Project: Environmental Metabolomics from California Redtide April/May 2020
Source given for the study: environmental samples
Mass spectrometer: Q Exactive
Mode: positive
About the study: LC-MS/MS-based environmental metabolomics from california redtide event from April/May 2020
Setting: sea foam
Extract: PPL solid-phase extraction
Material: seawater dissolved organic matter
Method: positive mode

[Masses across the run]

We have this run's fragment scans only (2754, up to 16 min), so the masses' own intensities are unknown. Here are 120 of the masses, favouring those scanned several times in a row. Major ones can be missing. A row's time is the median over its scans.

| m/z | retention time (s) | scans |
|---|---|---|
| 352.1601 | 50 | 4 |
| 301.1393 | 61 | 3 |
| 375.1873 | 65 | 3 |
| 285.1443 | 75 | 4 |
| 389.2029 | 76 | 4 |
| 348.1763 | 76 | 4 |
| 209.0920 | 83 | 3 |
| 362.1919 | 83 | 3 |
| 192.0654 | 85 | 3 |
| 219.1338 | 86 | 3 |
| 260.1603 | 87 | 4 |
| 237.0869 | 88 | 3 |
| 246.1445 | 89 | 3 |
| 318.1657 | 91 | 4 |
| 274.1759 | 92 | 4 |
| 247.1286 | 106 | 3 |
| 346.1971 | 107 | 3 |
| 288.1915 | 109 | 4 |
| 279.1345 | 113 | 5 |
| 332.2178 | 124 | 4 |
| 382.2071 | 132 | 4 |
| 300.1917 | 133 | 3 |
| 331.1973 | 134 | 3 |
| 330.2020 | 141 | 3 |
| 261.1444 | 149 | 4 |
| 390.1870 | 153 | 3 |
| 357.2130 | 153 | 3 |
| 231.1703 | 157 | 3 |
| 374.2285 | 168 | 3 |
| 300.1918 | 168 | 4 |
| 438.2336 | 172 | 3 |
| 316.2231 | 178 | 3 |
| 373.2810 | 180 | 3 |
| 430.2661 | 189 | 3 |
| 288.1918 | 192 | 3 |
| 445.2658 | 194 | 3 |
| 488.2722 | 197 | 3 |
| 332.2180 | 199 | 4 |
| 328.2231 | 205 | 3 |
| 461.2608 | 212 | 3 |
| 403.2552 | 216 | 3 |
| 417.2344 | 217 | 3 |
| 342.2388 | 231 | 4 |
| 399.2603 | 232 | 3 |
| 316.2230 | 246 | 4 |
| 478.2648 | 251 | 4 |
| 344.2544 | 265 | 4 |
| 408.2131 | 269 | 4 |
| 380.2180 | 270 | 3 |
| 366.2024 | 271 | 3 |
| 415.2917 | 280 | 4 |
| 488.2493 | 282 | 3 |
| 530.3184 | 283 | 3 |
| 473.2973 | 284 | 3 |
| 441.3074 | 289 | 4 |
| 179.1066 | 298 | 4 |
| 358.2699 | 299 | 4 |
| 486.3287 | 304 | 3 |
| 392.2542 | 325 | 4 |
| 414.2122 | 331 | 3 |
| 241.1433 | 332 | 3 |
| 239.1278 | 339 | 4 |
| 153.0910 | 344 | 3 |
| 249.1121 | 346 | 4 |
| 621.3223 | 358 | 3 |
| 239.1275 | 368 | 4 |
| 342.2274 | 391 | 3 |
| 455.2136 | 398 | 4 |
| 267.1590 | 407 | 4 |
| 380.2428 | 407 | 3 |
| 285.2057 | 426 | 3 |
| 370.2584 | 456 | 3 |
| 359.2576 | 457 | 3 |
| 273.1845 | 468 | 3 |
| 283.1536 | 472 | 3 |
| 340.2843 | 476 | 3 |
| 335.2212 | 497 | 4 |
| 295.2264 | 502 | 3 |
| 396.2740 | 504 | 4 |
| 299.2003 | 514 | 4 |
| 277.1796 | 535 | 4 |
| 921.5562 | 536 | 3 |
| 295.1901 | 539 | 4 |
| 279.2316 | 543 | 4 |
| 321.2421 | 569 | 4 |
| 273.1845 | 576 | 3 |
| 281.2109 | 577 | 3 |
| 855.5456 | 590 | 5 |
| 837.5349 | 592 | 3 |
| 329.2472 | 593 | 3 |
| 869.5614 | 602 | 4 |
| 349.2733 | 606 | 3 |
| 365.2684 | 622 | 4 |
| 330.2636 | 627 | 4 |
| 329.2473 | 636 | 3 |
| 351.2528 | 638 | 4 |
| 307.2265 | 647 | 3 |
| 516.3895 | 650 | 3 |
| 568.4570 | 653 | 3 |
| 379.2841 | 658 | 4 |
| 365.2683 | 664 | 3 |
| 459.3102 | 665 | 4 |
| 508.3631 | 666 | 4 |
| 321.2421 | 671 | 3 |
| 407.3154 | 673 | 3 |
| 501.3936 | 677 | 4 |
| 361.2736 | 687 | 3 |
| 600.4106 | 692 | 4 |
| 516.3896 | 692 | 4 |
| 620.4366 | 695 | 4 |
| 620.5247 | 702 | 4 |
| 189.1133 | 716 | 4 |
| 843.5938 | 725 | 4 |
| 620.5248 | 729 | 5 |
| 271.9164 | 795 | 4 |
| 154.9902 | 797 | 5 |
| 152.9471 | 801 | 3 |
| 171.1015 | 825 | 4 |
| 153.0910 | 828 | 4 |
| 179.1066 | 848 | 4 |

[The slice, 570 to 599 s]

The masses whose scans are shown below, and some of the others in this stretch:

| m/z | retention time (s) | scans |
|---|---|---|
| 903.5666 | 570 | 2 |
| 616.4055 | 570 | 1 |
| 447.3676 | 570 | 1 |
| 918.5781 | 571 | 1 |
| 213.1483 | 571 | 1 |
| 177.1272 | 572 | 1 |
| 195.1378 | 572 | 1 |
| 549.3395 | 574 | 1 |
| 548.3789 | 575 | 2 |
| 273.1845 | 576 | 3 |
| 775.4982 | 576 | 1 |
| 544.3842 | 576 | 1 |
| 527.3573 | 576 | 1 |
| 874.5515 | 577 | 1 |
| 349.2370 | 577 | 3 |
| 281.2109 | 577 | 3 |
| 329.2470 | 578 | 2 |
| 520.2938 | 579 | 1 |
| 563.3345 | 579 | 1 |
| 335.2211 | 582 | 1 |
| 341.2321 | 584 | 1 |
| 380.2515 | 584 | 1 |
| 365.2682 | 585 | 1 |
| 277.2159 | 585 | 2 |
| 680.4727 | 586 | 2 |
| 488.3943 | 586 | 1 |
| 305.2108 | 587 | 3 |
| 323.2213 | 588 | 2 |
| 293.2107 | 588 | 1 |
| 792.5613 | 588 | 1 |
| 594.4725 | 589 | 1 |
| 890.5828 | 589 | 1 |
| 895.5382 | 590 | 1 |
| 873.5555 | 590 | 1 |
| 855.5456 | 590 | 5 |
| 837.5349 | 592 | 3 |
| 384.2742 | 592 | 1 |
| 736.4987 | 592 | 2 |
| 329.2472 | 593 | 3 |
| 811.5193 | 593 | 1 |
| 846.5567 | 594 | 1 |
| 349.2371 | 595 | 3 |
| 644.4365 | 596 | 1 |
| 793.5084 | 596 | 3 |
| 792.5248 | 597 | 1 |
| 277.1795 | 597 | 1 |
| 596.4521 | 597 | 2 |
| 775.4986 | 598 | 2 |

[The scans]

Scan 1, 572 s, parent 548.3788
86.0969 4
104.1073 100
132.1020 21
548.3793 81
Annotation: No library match. Candidate ion formulas, none certain: C28H54NO9+, score 0.86. Under C28H54NO9+: fragment formulas: 132.1020 C6H14NO2+, 104.1073 C5H14NO+.

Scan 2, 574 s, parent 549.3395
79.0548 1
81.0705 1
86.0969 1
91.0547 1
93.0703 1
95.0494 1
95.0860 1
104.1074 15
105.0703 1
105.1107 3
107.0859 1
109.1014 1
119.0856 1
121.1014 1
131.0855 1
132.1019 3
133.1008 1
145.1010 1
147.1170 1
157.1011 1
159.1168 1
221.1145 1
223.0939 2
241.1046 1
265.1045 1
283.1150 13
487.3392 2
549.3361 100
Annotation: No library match. Formula: undetermined. Low-mass fragments fit 159.1168 C12H15+, 147.1170 C11H15+, 132.1019 C6H14NO2+, 119.0856 C9H11+, 109.1014 C8H13+, 107.0859 C8H11+, 105.0703 C8H9+, 104.1074 C5H14NO+, 95.0860 C7H11+, 93.0703 C7H9+, 81.0705 C6H9+.

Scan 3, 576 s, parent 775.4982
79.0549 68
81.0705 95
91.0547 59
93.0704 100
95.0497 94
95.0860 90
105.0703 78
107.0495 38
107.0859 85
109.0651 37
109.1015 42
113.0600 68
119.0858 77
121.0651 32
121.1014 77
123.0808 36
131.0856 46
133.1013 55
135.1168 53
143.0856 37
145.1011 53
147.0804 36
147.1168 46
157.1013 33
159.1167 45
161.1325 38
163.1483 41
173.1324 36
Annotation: Ion formula probably C44H71O11+. (p = 0.77).
Peak assignments: 173.1324 C13H17+; 163.1483 C12H19+; 161.1325 C12H17+; 159.1167 C12H15+; 157.1013 C12H13+; 147.1168 C11H15+; 147.0804 C10H11O+; 143.0856 C11H11+; 135.1168 C10H15+; 121.0651 C8H9O+; 119.0858 C9H11+; 113.0600 C6H9O2+; 109.1015 C8H13+; 109.0651 C7H9O+; 107.0859 C8H11+; 107.0495 C7H7O+; 105.0703 C8H9+; 95.0860 C7H11+; 95.0497 C6H7O+; 93.0704 C7H9+; 91.0547 C7H7+; 81.0705 C6H9+; 79.0549 C6H7+

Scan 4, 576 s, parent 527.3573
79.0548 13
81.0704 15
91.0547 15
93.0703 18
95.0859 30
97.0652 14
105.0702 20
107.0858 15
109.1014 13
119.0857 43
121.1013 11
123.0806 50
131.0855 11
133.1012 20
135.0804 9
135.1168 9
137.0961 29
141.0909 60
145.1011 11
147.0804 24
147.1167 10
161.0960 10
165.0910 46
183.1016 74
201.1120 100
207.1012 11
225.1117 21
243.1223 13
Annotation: Ion formula probably C29H51O8+. (p = 0.61).
Peak assignments: 243.1223 C12H19O5+; 225.1117 C12H17O4+; 207.1012 C12H15O3+; 201.1120 C10H17O4+; 183.1016 C10H15O3+; 165.0910 C10H13O2+; 161.0960 C11H13O+; 147.1167 C11H15+; 147.0804 C10H11O+; 141.0909 C8H13O2+; 137.0961 C9H13O+; 135.1168 C10H15+; 135.0804 C9H11O+; 119.0857 C9H11+; 109.1014 C8H13+; 107.0858 C8H11+; 105.0702 C8H9+; 97.0652 C6H9O+; 95.0859 C7H11+; 93.0703 C7H9+; 91.0547 C7H7+; 81.0704 C6H9+; 79.0548 C6H7+

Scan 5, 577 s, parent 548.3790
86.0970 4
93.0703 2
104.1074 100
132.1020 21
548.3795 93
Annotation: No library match. Candidate ion formulas, none certain: C28H54NO9+, score 0.82. Low-mass fragments fit 132.1020 C6H14NO2+, 104.1074 C5H14NO+.

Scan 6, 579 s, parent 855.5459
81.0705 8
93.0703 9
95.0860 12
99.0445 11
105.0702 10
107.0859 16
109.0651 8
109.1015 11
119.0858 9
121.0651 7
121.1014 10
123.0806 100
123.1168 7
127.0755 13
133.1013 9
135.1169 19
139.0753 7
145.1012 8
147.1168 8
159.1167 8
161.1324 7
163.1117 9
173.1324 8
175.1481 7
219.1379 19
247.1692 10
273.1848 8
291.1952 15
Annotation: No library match. Formula: undetermined. Low-mass fragments fit 173.1324 C13H17+, 163.1117 C11H15O+, 161.1324 C12H17+, 159.1167 C12H15+, 147.1168 C11H15+, 135.1169 C10H15+, 127.0755 C7H11O2+, 123.1168 C9H15+, 121.0651 C8H9O+, 119.0858 C9H11+, 109.1015 C8H13+, 109.0651 C7H9O+, 107.0859 C8H11+, 105.0702 C8H9+, 99.0445 C5H7O2+, 95.0860 C7H11+, 93.0703 C7H9+, 81.0705 C6H9+.

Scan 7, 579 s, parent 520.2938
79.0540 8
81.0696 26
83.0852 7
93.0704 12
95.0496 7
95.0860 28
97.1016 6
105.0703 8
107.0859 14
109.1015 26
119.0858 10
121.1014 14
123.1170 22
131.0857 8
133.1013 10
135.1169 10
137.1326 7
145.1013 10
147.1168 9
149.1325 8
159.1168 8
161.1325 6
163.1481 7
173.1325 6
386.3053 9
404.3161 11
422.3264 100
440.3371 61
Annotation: Ion formula probably C25H46NO8S+. (p = 0.78).
Peak assignments: 440.3371 C25H46NO5+; 422.3264 C25H44NO4+; 173.1325 C13H17+; 163.1481 C12H19+; 161.1325 C12H17+; 159.1168 C12H15+; 149.1325 C11H17+; 147.1168 C11H15+; 137.1326 C10H17+; 135.1169 C10H15+; 123.1170 C9H15+; 119.0858 C9H11+; 109.1015 C8H13+; 107.0859 C8H11+; 105.0703 C8H9+; 97.1016 C7H13+; 95.0860 C7H11+; 95.0496 C6H7O+; 93.0704 C7H9+; 83.0852 C6H11+; 81.0696 C6H9+; 79.0540 C6H7+

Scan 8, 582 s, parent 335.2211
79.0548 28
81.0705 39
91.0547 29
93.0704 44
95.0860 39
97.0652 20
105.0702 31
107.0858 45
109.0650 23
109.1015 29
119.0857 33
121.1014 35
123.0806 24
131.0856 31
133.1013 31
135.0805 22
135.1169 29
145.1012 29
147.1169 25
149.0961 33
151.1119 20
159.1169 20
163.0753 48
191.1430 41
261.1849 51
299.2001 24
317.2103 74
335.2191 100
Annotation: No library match. Formula: undetermined. Neutral losses: H2O to 317.2103, 2 H2O to 299.2001. Low-mass fragments fit 159.1169 C12H15+, 151.1119 C10H15O+, 149.0961 C10H13O+, 147.1169 C11H15+, 135.1169 C10H15+, 135.0805 C9H11O+, 119.0857 C9H11+, 109.1015 C8H13+, 109.0650 C7H9O+, 107.0858 C8H11+, 105.0702 C8H9+, 97.0652 C6H9O+, 95.0860 C7H11+, 93.0704 C7H9+, 91.0547 C7H7+, 81.0705 C6H9+, 79.0548 C6H7+.

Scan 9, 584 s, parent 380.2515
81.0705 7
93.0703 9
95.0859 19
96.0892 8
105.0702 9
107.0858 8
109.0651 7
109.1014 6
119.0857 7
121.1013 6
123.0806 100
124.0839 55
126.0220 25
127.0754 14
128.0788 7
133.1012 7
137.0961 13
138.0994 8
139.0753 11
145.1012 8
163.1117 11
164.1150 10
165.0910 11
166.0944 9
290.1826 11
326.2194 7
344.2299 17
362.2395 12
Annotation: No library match. Formula: undetermined. Low-mass fragments fit 163.1117 C11H15O+, 137.0961 C9H13O+, 127.0754 C7H11O2+, 119.0857 C9H11+, 109.1014 C8H13+, 109.0651 C7H9O+, 107.0858 C8H11+, 105.0702 C8H9+, 95.0859 C7H11+, 93.0703 C7H9+, 81.0705 C6H9+.

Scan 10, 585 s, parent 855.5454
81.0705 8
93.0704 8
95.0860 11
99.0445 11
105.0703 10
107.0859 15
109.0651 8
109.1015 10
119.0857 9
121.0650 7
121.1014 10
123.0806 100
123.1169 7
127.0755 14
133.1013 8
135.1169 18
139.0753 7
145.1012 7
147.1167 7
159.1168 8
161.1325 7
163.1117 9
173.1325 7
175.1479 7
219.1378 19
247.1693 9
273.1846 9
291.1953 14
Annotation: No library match. Formula: undetermined. Low-mass fragments fit 173.1325 C13H17+, 163.1117 C11H15O+, 161.1325 C12H17+, 159.1168 C12H15+, 147.1167 C11H15+, 135.1169 C10H15+, 127.0755 C7H11O2+, 123.1169 C9H15+, 121.0650 C8H9O+, 119.0857 C9H11+, 109.1015 C8H13+, 109.0651 C7H9O+, 107.0859 C8H11+, 105.0703 C8H9+, 99.0445 C5H7O2+, 95.0860 C7H11+, 93.0704 C7H9+, 81.0705 C6H9+.

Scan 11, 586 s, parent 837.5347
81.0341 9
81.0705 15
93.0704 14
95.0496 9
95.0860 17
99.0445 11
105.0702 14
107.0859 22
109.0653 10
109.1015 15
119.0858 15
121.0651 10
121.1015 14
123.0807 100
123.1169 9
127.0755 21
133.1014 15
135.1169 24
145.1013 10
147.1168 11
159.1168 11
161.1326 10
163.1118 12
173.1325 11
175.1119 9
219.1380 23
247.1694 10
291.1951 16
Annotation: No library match. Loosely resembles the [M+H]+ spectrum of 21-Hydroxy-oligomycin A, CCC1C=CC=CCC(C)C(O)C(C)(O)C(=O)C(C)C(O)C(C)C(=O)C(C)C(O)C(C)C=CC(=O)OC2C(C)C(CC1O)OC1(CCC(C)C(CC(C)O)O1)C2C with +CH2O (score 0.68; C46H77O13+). Formula: undetermined. Low-mass fragments fit 173.1325 C13H17+, 163.1118 C11H15O+, 161.1326 C12H17+, 159.1168 C12H15+, 147.1168 C11H15+, 135.1169 C10H15+, 127.0755 C7H11O2+, 123.1169 C9H15+, 121.0651 C8H9O+, 119.0858 C9H11+, 109.1015 C8H13+, 109.0653 C7H9O+, 107.0859 C8H11+, 105.0702 C8H9+, 99.0445 C5H7O2+, 95.0860 C7H11+, 95.0496 C6H7O+, 93.0704 C7H9+, 81.0341 C5H5O+.

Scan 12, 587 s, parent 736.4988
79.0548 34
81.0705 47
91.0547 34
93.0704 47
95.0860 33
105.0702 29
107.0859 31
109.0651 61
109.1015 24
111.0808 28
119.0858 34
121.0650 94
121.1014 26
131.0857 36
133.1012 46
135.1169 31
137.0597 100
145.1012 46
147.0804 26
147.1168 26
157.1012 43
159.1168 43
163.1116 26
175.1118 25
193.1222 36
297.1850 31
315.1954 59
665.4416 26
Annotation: Ion formula probably C41H70NO10+. (p = 0.63).
Peak assignments: 665.4416 C41H61O7+; 315.1954 C20H27O3+; 297.1850 C20H25O2+; 193.1222 C12H17O2+; 175.1118 C12H15O+; 163.1116 C11H15O+; 159.1168 C12H15+; 157.1012 C12H13+; 147.1168 C11H15+; 147.0804 C10H11O+; 137.0597 C8H9O2+; 135.1169 C10H15+; 121.0650 C8H9O+; 119.0858 C9H11+; 111.0808 C7H11O+; 109.1015 C8H13+; 109.0651 C7H9O+; 107.0859 C8H11+; 105.0702 C8H9+; 95.0860 C7H11+; 93.0704 C7H9+; 91.0547 C7H7+; 81.0705 C6H9+; 79.0548 C6H7+

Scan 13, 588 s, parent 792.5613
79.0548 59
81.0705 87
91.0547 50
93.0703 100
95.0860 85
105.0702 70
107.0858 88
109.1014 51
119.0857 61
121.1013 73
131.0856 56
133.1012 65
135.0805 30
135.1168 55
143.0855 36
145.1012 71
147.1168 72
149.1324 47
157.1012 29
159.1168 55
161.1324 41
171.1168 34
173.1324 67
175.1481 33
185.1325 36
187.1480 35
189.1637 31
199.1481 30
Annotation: Ion formula probably C45H78NO10+. (p = 0.78).
Peak assignments: 199.1481 C15H19+; 189.1637 C14H21+; 187.1480 C14H19+; 185.1325 C14H17+; 175.1481 C13H19+; 173.1324 C13H17+; 171.1168 C13H15+; 161.1324 C12H17+; 159.1168 C12H15+; 157.1012 C12H13+; 149.1324 C11H17+; 147.1168 C11H15+; 143.0855 C11H11+; 135.1168 C10H15+; 135.0805 C9H11O+; 119.0857 C9H11+; 109.1014 C8H13+; 107.0858 C8H11+; 105.0702 C8H9+; 95.0860 C7H11+; 93.0703 C7H9+; 91.0547 C7H7+; 81.0705 C6H9+; 79.0548 C6H7+

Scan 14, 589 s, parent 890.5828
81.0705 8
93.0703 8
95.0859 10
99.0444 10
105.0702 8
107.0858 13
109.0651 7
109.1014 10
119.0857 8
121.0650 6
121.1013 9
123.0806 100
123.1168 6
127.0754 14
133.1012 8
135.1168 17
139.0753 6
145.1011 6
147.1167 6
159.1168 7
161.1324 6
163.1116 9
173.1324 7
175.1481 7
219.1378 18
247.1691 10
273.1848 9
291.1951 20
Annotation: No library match. Formula: undetermined. Low-mass fragments fit 173.1324 C13H17+, 163.1116 C11H15O+, 161.1324 C12H17+, 159.1168 C12H15+, 147.1167 C11H15+, 135.1168 C10H15+, 127.0754 C7H11O2+, 123.1168 C9H15+, 121.0650 C8H9O+, 119.0857 C9H11+, 109.1014 C8H13+, 109.0651 C7H9O+, 107.0858 C8H11+, 105.0702 C8H9+, 99.0444 C5H7O2+, 95.0859 C7H11+, 93.0703 C7H9+, 81.0705 C6H9+.

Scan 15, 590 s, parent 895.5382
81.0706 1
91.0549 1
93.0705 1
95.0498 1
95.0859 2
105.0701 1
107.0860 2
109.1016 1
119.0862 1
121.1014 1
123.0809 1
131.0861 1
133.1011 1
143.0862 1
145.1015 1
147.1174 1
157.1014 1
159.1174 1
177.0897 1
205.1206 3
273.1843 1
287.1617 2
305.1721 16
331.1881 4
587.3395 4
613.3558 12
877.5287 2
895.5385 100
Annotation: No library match. Formula: undetermined. Neutral losses: H2O to 877.5287. Low-mass fragments fit 157.1014 C12H13+, 147.1174 C11H15+, 119.0862 C9H11+, 109.1016 C8H13+, 107.0860 C8H11+, 105.0701 C8H9+, 95.0859 C7H11+, 95.0498 C6H7O+, 93.0705 C7H9+.

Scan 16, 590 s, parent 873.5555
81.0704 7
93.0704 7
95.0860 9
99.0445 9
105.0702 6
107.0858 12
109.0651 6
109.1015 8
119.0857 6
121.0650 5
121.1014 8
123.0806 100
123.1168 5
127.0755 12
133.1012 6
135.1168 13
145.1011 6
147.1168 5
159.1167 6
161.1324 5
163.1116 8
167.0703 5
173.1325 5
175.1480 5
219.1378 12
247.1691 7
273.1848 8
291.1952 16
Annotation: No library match. Formula: undetermined. Low-mass fragments fit 173.1325 C13H17+, 163.1116 C11H15O+, 161.1324 C12H17+, 159.1167 C12H15+, 135.1168 C10H15+, 127.0755 C7H11O2+, 123.1168 C9H15+, 121.0650 C8H9O+, 119.0857 C9H11+, 109.1015 C8H13+, 109.0651 C7H9O+, 107.0858 C8H11+, 105.0702 C8H9+, 99.0445 C5H7O2+, 95.0860 C7H11+, 93.0704 C7H9+, 81.0704 C6H9+.

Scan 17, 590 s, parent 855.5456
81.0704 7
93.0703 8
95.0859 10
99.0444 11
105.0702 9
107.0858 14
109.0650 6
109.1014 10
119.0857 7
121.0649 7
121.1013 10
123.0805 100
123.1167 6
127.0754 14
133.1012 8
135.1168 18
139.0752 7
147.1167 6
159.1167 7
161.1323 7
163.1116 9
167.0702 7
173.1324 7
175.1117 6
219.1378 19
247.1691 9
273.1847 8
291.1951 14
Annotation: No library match. Formula: undetermined. Low-mass fragments fit 173.1324 C13H17+, 163.1116 C11H15O+, 161.1323 C12H17+, 159.1167 C12H15+, 147.1167 C11H15+, 135.1168 C10H15+, 127.0754 C7H11O2+, 123.1167 C9H15+, 121.0649 C8H9O+, 119.0857 C9H11+, 109.1014 C8H13+, 109.0650 C7H9O+, 107.0858 C8H11+, 105.0702 C8H9+, 99.0444 C5H7O2+, 95.0859 C7H11+, 93.0703 C7H9+, 81.0704 C6H9+.

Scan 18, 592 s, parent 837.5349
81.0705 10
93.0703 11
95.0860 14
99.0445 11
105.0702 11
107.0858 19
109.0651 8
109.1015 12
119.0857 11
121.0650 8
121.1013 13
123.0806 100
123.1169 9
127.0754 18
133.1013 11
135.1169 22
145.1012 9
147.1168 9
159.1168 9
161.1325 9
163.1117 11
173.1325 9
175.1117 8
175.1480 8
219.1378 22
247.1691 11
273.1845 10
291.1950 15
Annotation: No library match. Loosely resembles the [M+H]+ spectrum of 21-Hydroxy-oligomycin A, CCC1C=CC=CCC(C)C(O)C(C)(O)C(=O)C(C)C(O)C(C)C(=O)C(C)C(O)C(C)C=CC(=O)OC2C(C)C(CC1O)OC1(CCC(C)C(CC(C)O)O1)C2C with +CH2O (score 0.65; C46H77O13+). Formula: undetermined. Low-mass fragments fit 173.1325 C13H17+, 163.1117 C11H15O+, 161.1325 C12H17+, 159.1168 C12H15+, 147.1168 C11H15+, 135.1169 C10H15+, 127.0754 C7H11O2+, 123.1169 C9H15+, 121.0650 C8H9O+, 119.0857 C9H11+, 109.1015 C8H13+, 109.0651 C7H9O+, 107.0858 C8H11+, 105.0702 C8H9+, 99.0445 C5H7O2+, 95.0860 C7H11+, 93.0703 C7H9+, 81.0705 C6H9+.

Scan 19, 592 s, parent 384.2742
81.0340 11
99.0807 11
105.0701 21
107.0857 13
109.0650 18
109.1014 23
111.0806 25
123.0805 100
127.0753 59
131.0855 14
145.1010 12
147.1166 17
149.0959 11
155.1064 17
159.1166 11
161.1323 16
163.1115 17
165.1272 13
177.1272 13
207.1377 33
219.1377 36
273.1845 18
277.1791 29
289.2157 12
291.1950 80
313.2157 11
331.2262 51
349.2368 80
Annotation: C21H38NO5+; most likely C21H34O5 as [M+NH4]+. No structure assigned. (p = 0.84).
Peak assignments: 349.2368 C21H33O4+; 331.2262 C21H31O3+; 313.2157 C21H29O2+; 291.1950 C18H27O3+; 289.2157 C19H29O2+; 273.1845 C18H25O2+; 207.1377 C13H19O2+; 177.1272 C12H17O+; 165.1272 C11H17O+; 163.1115 C11H15O+; 161.1323 C12H17+; 159.1166 C12H15+; 155.1064 C9H15O2+; 149.0959 C10H13O+; 147.1166 C11H15+; 127.0753 C7H11O2+; 111.0806 C7H11O+; 109.1014 C8H13+; 109.0650 C7H9O+; 107.0857 C8H11+; 105.0701 C8H9+; 99.0807 C6H11O+; 81.0340 C5H5O+

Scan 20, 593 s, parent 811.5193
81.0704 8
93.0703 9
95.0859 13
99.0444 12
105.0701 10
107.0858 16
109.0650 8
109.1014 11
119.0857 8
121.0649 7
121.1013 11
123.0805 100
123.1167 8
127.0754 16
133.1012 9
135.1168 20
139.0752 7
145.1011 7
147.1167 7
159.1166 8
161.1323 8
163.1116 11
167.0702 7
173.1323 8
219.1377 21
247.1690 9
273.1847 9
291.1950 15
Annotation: Ion formula probably C44H75O13+. Another ion of the same compound would help confirm this. (p = 0.89).
Peak assignments: 291.1950 C18H27O3+; 273.1847 C18H25O2+; 247.1690 C16H23O2+; 219.1377 C14H19O2+; 173.1323 C13H17+; 167.0702 C9H11O3+; 163.1116 C11H15O+; 161.1323 C12H17+; 159.1166 C12H15+; 147.1167 C11H15+; 139.0752 C8H11O2+; 135.1168 C10H15+; 127.0754 C7H11O2+; 123.1167 C9H15+; 121.0649 C8H9O+; 119.0857 C9H11+; 109.1014 C8H13+; 109.0650 C7H9O+; 107.0858 C8H11+; 105.0701 C8H9+; 99.0444 C5H7O2+; 95.0859 C7H11+; 93.0703 C7H9+; 81.0704 C6H9+

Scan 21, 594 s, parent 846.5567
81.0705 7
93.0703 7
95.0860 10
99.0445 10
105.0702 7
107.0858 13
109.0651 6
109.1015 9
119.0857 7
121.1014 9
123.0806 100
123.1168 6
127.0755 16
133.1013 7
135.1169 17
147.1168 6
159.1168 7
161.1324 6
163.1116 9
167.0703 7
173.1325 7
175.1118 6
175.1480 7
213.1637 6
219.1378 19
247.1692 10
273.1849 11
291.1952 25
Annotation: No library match. Formula: undetermined. Low-mass fragments fit 173.1325 C13H17+, 163.1116 C11H15O+, 161.1324 C12H17+, 159.1168 C12H15+, 147.1168 C11H15+, 135.1169 C10H15+, 127.0755 C7H11O2+, 123.1168 C9H15+, 119.0857 C9H11+, 109.1015 C8H13+, 109.0651 C7H9O+, 107.0858 C8H11+, 105.0702 C8H9+, 99.0445 C5H7O2+, 95.0860 C7H11+, 93.0703 C7H9+, 81.0705 C6H9+.

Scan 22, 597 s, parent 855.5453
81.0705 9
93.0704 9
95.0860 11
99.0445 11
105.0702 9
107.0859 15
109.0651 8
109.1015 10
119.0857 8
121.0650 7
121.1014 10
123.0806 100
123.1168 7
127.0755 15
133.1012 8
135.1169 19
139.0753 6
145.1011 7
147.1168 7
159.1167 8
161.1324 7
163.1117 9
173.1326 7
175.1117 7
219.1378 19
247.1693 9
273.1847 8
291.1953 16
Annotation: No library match. Formula: undetermined. Low-mass fragments fit 173.1326 C13H17+, 163.1117 C11H15O+, 161.1324 C12H17+, 159.1167 C12H15+, 147.1168 C11H15+, 135.1169 C10H15+, 127.0755 C7H11O2+, 123.1168 C9H15+, 121.0650 C8H9O+, 119.0857 C9H11+, 109.1015 C8H13+, 109.0651 C7H9O+, 107.0859 C8H11+, 105.0702 C8H9+, 99.0445 C5H7O2+, 95.0860 C7H11+, 93.0704 C7H9+, 81.0705 C6H9+.

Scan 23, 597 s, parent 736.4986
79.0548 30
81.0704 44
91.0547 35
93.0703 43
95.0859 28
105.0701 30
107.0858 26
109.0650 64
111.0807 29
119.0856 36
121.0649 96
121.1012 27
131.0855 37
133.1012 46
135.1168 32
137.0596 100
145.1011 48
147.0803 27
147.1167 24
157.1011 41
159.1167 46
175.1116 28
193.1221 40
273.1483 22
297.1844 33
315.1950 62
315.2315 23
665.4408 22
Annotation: Ion formula probably C41H70NO10+. (p = 0.63).
Peak assignments: 665.4408 C41H61O7+; 315.2315 C21H31O2+; 315.1950 C20H27O3+; 297.1844 C20H25O2+; 273.1483 C17H21O3+; 193.1221 C12H17O2+; 175.1116 C12H15O+; 159.1167 C12H15+; 157.1011 C12H13+; 147.1167 C11H15+; 147.0803 C10H11O+; 137.0596 C8H9O2+; 135.1168 C10H15+; 121.0649 C8H9O+; 119.0856 C9H11+; 111.0807 C7H11O+; 109.0650 C7H9O+; 107.0858 C8H11+; 105.0701 C8H9+; 95.0859 C7H11+; 93.0703 C7H9+; 91.0547 C7H7+; 81.0704 C6H9+; 79.0548 C6H7+

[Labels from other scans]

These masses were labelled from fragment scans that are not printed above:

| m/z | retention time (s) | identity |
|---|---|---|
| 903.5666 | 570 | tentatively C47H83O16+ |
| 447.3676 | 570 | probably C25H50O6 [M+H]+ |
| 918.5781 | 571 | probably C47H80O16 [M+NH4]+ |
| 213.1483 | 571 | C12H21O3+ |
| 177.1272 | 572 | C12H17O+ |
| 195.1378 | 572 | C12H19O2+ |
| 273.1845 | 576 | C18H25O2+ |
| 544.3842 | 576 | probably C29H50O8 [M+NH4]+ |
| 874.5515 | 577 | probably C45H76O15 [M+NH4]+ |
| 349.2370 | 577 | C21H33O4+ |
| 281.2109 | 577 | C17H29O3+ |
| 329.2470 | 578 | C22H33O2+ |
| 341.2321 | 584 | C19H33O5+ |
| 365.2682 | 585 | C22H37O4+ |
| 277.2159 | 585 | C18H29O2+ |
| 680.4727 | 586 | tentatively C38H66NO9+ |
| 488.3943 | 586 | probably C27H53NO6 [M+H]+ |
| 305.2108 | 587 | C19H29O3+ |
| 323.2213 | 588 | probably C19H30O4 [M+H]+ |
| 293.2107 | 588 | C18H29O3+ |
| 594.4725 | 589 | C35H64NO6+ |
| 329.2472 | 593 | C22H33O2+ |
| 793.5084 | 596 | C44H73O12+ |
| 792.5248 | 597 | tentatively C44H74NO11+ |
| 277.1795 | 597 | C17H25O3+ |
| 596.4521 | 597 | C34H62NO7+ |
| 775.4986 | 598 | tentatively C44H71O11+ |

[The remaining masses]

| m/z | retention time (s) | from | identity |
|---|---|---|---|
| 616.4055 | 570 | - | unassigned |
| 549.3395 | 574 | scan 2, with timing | probably [M+Na]+ of the molecule that gives 544.3842 (C29H50O8) |
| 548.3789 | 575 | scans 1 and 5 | unassigned |
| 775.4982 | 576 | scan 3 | tentatively C44H71O11+ |
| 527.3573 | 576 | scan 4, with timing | probably [M+H]+ of the molecule that gives 544.3842 (C29H50O8) |
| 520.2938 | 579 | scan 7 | tentatively C25H46NO8S+ |
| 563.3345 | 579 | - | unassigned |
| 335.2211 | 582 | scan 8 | unassigned |
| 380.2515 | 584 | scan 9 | unassigned |
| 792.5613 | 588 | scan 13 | tentatively C45H78NO10+ |
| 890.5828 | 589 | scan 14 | unassigned |
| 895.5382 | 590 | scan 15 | unassigned |
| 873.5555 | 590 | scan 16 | unassigned |
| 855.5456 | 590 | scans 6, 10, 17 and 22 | unassigned |
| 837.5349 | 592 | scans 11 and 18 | unassigned |
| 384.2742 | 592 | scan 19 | probably C21H34O5 [M+NH4]+ |
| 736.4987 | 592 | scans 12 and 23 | tentatively C41H70NO10+ |
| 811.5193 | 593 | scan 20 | tentatively C44H75O13+ |
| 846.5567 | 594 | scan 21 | unassigned |
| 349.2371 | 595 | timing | probably [M+H-H2O]+ of the molecule that gives 384.2742 (C21H34O5) |
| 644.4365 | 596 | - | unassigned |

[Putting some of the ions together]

- At 576 s, 3 masses probably come from one molecule, C29H50O8: 544.3842 [M+NH4]+, 527.3573 [M+H]+ and 549.3395 [M+Na]+.
- At 592 s, 2 masses probably come from one molecule, C21H34O5: 384.2742 [M+NH4]+ and 349.2371 [M+H-H2O]+.